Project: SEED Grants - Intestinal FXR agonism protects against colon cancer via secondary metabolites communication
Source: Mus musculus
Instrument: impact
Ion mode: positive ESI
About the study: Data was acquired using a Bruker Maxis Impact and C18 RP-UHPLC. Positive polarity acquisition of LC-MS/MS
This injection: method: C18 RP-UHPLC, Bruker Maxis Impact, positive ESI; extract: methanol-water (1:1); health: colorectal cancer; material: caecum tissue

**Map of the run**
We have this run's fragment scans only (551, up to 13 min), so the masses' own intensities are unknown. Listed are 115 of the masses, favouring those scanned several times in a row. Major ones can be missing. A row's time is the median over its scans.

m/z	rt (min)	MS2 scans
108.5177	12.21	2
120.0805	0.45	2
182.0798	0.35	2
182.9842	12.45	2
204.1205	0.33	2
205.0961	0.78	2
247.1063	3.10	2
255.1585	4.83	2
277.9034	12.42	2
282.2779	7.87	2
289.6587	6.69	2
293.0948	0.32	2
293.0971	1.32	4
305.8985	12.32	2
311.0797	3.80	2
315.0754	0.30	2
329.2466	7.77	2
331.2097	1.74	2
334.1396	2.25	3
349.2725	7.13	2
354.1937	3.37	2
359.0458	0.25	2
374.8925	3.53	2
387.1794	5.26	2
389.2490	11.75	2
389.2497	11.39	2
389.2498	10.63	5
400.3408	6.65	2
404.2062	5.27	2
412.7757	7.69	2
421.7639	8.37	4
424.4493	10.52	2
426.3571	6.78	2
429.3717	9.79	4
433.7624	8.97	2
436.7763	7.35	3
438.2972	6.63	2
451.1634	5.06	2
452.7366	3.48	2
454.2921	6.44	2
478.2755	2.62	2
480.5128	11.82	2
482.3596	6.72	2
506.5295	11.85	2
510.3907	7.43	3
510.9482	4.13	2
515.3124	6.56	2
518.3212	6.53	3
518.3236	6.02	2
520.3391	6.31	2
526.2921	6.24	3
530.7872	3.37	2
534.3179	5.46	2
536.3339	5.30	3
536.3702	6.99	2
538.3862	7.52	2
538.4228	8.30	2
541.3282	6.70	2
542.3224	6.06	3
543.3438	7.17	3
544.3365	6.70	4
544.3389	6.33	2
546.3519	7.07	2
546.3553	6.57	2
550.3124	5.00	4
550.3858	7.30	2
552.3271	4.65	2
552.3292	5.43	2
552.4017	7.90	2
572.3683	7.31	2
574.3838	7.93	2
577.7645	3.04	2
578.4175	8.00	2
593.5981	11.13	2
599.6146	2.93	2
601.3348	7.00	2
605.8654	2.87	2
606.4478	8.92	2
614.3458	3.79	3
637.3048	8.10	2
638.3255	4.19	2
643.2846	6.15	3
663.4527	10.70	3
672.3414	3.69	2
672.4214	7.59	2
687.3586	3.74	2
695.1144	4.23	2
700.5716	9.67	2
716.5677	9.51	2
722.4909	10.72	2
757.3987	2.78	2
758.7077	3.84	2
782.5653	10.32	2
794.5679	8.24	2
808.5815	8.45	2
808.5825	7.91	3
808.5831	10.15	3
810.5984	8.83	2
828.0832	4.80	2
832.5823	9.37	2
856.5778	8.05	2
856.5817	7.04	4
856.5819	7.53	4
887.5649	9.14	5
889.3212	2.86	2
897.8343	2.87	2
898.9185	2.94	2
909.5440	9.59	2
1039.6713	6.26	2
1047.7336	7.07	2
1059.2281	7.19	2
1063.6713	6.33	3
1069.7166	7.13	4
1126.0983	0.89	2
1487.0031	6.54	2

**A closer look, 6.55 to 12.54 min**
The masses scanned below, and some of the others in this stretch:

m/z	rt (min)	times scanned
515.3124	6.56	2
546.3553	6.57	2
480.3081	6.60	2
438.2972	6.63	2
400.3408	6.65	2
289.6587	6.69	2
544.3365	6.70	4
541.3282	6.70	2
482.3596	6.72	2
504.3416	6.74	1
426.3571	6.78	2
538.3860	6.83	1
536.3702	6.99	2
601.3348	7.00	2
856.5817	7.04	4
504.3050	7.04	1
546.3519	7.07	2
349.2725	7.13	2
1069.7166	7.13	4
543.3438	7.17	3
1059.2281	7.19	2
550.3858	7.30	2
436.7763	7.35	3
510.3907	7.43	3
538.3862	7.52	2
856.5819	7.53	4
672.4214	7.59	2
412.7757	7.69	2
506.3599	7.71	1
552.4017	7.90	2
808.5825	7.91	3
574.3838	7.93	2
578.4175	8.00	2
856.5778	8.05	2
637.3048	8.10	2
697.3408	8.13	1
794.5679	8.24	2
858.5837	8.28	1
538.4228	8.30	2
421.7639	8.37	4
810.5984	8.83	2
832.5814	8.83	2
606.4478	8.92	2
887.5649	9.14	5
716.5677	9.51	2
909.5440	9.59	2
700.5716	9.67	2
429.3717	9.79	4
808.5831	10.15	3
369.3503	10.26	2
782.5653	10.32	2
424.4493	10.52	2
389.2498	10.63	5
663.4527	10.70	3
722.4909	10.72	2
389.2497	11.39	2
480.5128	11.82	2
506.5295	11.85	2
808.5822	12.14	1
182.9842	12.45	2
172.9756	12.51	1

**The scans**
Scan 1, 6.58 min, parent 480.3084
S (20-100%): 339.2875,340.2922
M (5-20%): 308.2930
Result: [M+H]+ of LPE 18:1, C23H46NO7P (rule-based lipid annotation). The chain is known only by its carbons and double bonds.
Annotated peaks:
  m/z 339.2875 C21H39O3+
  m/z 308.2930 C20H38NO+

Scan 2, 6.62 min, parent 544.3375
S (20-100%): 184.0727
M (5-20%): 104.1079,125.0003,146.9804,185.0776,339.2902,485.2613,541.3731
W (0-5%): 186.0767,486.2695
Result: The ion is C26H52NNaO7P+. Estimated probability 0.95.
Annotated peaks:
  m/z 485.2613 C23H43NaO7P+ (loss of C3H9N)
  m/z 339.2902 C21H39O3+

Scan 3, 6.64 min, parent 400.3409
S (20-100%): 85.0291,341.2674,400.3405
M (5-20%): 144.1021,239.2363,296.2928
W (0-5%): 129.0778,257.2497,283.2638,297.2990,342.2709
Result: Level 3: CAR 16:0 | C23H45NO4 | [M+H]+.
Annotated peaks:
  m/z 400.3405 precursor
  m/z 341.2674 C20H37O4+ (loss of C3H9N)
  m/z 296.2928 C19H38NO+
  m/z 283.2638 C18H35O2+
  m/z 239.2363 C16H31O+
  m/z 144.1021 C7H14NO2+
  m/z 85.0291 C4H5O2+

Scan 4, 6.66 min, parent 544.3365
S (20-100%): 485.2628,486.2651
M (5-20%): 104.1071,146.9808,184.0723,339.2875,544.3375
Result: Likely formula C26H52NO7P ([M+Na]+, ion C26H52NNaO7P+). Estimated probability 0.99. Likely class: Glycerophospholipids.
Annotated peaks:
  m/z 544.3375 precursor
  m/z 485.2628 C23H43NaO7P+ (loss of C3H9N)
  m/z 146.9808 C2H5NaO4P+
  m/z 104.1071 C5H14NO+

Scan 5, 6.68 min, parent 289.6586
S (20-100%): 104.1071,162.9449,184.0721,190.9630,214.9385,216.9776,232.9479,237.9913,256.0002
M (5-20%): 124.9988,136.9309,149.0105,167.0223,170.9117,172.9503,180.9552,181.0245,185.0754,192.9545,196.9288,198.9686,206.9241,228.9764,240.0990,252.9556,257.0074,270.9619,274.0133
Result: Unknown.

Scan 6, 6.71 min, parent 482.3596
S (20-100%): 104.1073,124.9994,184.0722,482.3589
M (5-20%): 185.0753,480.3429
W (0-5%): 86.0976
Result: Lipid LPC O-16:0 (C24H52NO6P, [M+H]+), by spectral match.
Annotated peaks:
  m/z 482.3589 precursor
  m/z 124.9994 C2H6O4P+
  m/z 104.1073 C5H14NO+

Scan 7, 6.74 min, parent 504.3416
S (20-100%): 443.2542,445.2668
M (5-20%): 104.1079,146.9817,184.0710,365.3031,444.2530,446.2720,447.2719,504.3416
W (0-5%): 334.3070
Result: Appears at about the same time as scan 6, and together they fit one molecule, C24H52NO6P, as [M+H]+ there and [M+Na]+ here. Tentatively the lipid LPC O-16:0 (C24H52NO6P, [M+Na]+). Estimated probability 0.60.
Annotated peaks:
  m/z 504.3416 precursor
  m/z 445.2668 C21H43NaO6P+ (loss of C3H9N)
  m/z 334.3070 C20H41NNaO+
  m/z 146.9817 C2H5NaO4P+

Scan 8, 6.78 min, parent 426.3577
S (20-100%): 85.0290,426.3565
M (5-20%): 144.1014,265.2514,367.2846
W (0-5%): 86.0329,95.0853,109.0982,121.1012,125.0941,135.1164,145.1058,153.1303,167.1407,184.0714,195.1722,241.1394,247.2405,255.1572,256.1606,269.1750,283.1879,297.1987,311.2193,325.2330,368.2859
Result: Level 3: CAR 18:1 | C25H47NO4 | [M+H]+.
Annotated peaks:
  m/z 426.3565 precursor
  m/z 367.2846 C22H39O4+ (loss of C3H9N)
  m/z 311.2193 C18H31O4+
  m/z 269.1750 C15H25O4+
  m/z 265.2514 C18H33O+
  m/z 255.1572 C14H23O4+
  m/z 247.2405 C18H31+
  m/z 144.1014 C7H14NO2+
  m/z 135.1164 C10H15+
  m/z 121.1012 C9H13+
  m/z 95.0853 C7H11+
  m/z 85.0290 C4H5O2+

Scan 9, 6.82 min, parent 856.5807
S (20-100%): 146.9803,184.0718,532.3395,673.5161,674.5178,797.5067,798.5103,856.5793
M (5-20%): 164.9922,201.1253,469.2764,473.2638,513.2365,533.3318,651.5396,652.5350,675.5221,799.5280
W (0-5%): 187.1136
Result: Tentatively the lipid PC 40:6 (C48H84NO8P, [M+Na]+). Estimated probability 0.54.
Annotated peaks:
  m/z 856.5793 precursor
  m/z 797.5067 C45H75NaO8P+ (loss of C3H9N)
  m/z 513.2365 C27H39NaO6P+
  m/z 201.1253 C12H18NaO+
  m/z 164.9922 C2H7NaO5P+

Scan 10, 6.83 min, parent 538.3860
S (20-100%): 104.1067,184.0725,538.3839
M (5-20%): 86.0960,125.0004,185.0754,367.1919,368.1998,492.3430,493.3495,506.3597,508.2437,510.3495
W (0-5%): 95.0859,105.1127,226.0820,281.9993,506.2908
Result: Likely formula C27H56NO7P ([M+H]+, ion C27H57NO7P+). Estimated probability 0.90.
Annotated peaks:
  m/z 538.3839 precursor
  m/z 506.3597 C26H53NO6P+ (loss of CH4O)
  m/z 492.3430 C25H51NO6P+ (loss of C2H6O)
  m/z 125.0004 C2H6O4P+
  m/z 104.1067 C5H14NO+
  m/z 95.0859 C7H11+
  m/z 86.0960 C5H12N+

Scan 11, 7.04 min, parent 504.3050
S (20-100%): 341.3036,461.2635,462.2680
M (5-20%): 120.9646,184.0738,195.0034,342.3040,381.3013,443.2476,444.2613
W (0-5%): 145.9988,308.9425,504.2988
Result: Tentatively the lipid LPE 18:0 (C23H48NO7P, [M+Na]+). Estimated probability 0.63.
Annotated peaks:
  m/z 504.2988 precursor
  m/z 461.2635 C21H43NaO7P+ (loss of C2H5N)
  m/z 341.3036 C21H41O3+
  m/z 145.9988 C4H5NO3P+

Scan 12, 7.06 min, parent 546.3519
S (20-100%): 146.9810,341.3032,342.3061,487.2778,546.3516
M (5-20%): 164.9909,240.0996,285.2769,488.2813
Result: Likely the lipid LPC 18:0 (C26H54NO7P, [M+Na]+). Estimated probability 0.76.
Annotated peaks:
  m/z 487.2778 C23H45NaO7P+ (loss of C3H9N)
  m/z 341.3032 C21H41O3+
  m/z 285.2769 C18H37O2+
  m/z 146.9810 C2H5NaO4P+

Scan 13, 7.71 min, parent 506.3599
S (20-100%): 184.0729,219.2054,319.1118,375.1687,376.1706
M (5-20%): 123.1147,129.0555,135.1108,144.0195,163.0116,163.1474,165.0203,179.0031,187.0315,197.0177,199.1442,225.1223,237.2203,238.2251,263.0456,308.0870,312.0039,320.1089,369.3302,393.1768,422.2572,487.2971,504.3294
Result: Ion formula probably C26H53NO6P+. Much of the strong signal is not assigned to this ion.

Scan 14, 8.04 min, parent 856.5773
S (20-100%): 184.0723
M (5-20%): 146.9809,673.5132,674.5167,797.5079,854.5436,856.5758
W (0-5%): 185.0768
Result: Ion formula probably C48H84NNaO8P+. Estimated probability 0.89. Likely class: Glycerophospholipids. This scan alone may not settle the call.
Annotated peaks:
  m/z 856.5758 precursor
  m/z 797.5079 C45H75NaO8P+ (loss of C3H9N)
  m/z 146.9809 C2H5NaO4P+

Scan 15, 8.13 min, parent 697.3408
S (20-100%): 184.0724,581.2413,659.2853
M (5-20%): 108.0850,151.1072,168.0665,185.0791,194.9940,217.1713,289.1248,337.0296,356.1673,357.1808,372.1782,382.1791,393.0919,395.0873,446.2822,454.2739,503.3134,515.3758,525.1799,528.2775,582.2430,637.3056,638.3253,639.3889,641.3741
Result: Low-mass fragments fit 151.1072 C5H15N2O3+.

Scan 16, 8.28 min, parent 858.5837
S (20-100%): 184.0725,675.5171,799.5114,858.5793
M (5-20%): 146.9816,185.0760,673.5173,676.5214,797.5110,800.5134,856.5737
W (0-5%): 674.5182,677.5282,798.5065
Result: Ion formula probably C48H84NNaO8P+. The selected precursor is its M+2 isotope peak. Estimated probability 0.72.

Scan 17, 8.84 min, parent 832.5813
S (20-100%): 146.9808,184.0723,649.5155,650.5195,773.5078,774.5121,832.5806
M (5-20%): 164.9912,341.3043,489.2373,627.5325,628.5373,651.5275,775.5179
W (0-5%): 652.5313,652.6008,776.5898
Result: Ion formula probably C46H84NNaO8P+. Estimated probability 0.61. Likely class: Glycerophospholipids.
Annotated peaks:
  m/z 832.5806 precursor
  m/z 773.5078 C43H75NaO8P+ (loss of C3H9N)
  m/z 489.2373 C25H39NaO6P+
  m/z 341.3043 C21H41O3+
  m/z 164.9912 C2H7NaO5P+
  m/z 146.9808 C2H5NaO4P+

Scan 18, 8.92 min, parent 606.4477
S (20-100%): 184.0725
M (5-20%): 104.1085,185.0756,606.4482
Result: Tentatively the lipid LPC 24:1 (C32H64NO7P, [M+H]+). Estimated probability 0.59.

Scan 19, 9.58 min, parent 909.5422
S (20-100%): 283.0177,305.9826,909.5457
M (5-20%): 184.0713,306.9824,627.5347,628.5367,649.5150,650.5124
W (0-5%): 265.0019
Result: Tentatively the lipid PI 38:4 (C47H83O13P, [M+Na]+). Estimated probability 0.55.
Annotated peaks:
  m/z 909.5457 precursor
  m/z 627.5347 C41H71O4+
  m/z 306.9824 C7H9NaO10P+
  m/z 283.0177 C6H13NaO9P+

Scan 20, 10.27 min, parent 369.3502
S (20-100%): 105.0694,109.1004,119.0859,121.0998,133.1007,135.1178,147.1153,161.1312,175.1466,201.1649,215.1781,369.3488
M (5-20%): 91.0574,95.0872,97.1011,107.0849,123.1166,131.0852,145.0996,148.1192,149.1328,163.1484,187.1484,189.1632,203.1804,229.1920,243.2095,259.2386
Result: The ion is C27H45+. This scan alone may not settle the call. Estimated probability 0.98.
Annotated peaks:
  m/z 369.3488 precursor
  m/z 243.2095 C18H27+
  m/z 215.1781 C16H23+
  m/z 189.1632 C14H21+
  m/z 187.1484 C14H19+
  m/z 163.1484 C12H19+
  m/z 161.1312 C12H17+
  m/z 149.1328 C11H17+
  m/z 133.1007 C10H13+
  m/z 131.0852 C10H11+
  m/z 123.1166 C9H15+
  m/z 119.0859 C9H11+
  m/z 109.1004 C8H13+
  m/z 107.0849 C8H11+
  m/z 105.0694 C8H9+
  m/z 97.1011 C7H13+

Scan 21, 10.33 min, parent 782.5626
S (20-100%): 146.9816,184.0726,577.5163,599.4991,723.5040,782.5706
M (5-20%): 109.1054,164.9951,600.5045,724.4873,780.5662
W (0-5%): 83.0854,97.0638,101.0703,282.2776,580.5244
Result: Ion formula probably C42H82NNaO8P+. Estimated probability 0.56.
Annotated peaks:
  m/z 724.4873 C38H72NNaO8P+ (loss of C4H10)
  m/z 580.5244 C34H71NNaO4+
  m/z 282.2776 C18H36NO+
  m/z 146.9816 C2H5NaO4P+
  m/z 97.0638 C6H9O+
  m/z 83.0854 C6H11+

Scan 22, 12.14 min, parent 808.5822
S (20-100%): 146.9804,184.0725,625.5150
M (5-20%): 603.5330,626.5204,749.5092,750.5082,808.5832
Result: Likely the lipid PC 38:5 (C46H82NO8P, [M+H]+). This ion alone may not settle the call. Estimated probability 0.79.
Annotated peaks:
  m/z 808.5832 precursor
  m/z 750.5082 C42H73NO8P+ (loss of C4H10)
  m/z 749.5092 C43H74O8P+ (loss of C3H9N)
  m/z 603.5330 C39H71O4+

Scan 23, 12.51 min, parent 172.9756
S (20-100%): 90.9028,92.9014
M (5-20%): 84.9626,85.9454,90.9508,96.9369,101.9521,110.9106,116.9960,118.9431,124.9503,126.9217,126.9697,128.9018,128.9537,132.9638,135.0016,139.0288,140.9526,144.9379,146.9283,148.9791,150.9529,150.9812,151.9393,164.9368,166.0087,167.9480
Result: Likely inorganic or metal-containing ion. Estimated probability 0.65.

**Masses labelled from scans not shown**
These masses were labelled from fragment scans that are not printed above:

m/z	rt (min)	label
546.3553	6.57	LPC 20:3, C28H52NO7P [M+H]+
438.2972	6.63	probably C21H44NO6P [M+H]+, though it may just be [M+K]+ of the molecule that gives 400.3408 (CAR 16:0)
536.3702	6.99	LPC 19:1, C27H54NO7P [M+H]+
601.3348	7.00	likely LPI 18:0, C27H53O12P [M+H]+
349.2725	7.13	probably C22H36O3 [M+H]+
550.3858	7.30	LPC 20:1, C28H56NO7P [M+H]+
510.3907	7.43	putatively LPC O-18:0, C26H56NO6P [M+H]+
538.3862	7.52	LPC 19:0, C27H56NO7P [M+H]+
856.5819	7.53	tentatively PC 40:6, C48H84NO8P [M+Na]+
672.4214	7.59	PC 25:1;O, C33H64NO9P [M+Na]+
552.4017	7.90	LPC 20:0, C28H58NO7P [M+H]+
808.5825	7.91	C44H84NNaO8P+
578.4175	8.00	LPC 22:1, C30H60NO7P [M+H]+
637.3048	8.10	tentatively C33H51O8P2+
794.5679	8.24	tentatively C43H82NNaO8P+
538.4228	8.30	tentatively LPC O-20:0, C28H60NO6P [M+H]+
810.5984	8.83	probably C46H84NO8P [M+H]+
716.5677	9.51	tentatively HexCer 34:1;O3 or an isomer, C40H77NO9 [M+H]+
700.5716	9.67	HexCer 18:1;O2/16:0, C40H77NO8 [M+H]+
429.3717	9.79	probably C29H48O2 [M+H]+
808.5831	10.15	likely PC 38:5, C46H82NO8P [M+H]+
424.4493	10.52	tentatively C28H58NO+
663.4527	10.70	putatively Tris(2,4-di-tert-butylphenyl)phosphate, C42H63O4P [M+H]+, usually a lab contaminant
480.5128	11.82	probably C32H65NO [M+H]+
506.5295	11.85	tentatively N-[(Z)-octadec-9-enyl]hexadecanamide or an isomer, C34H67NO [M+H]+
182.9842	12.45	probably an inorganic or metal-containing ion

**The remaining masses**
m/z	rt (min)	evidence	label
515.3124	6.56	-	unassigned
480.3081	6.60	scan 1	LPE 18:1, C23H46NO7P [M+H]+
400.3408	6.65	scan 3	CAR 16:0, C23H45NO4 [M+H]+
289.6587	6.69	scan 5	unassigned
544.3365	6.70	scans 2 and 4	probably C26H52NO7P [M+Na]+
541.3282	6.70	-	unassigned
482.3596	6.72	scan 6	putatively LPC O-16:0, C24H52NO6P [M+H]+
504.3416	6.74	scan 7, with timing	probably [M+Na]+ of the molecule that gives 482.3596 (putatively LPC O-16:0)
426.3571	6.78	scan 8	CAR 18:1, C25H47NO4 [M+H]+
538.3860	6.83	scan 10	probably C27H56NO7P [M+H]+
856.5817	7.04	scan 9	tentatively PC 40:6, C48H84NO8P [M+Na]+
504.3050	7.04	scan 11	tentatively LPE 18:0, C23H48NO7P [M+Na]+
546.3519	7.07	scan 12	likely LPC 18:0, C26H54NO7P [M+Na]+
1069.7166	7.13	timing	probably [2M+Na]+ of the molecule that gives 546.3519 (likely LPC 18:0)
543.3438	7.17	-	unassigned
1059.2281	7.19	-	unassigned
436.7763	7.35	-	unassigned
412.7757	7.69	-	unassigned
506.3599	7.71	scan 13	tentatively C26H53NO6P+ (the spectrum may be mixed)
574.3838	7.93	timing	probably [M+Na]+ of the molecule that gives 552.4017 (LPC 20:0)
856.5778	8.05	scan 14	tentatively C48H84NNaO8P+
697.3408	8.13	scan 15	unassigned
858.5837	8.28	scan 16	perhaps an isotope peak of C48H84NNaO8P+
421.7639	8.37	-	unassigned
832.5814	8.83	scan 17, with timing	probably [M+Na]+ of the molecule that gives 810.5984 (C46H84NO8P)
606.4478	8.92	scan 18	tentatively LPC 24:1, C32H64NO7P [M+H]+
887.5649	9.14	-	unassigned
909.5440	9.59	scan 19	tentatively PI 38:4, C47H83O13P [M+Na]+
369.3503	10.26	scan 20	probably C27H45+
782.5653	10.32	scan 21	tentatively C42H82NNaO8P+
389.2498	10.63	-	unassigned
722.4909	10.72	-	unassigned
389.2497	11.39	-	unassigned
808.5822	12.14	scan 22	likely PC 38:5, C46H82NO8P [M+H]+
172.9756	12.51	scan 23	probably an inorganic or metal-containing ion

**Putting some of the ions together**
- At 6.72 min, 2 masses probably come from one molecule, putatively LPC O-16:0 (C24H52NO6P): 482.3596 [M+H]+ and 504.3416 [M+Na]+.
- At 7.07 min, 2 masses probably come from one molecule, likely LPC 18:0 (C26H54NO7P): 546.3519 [M+Na]+ and 1069.7166 [2M+Na]+.
- At 7.90 min, 2 masses probably come from one molecule, LPC 20:0 (C28H58NO7P): 552.4017 [M+H]+ and 574.3838 [M+Na]+.
- At 8.83 min, 2 masses probably come from one molecule, C46H84NO8P: 810.5984 [M+H]+ and 832.5814 [M+Na]+.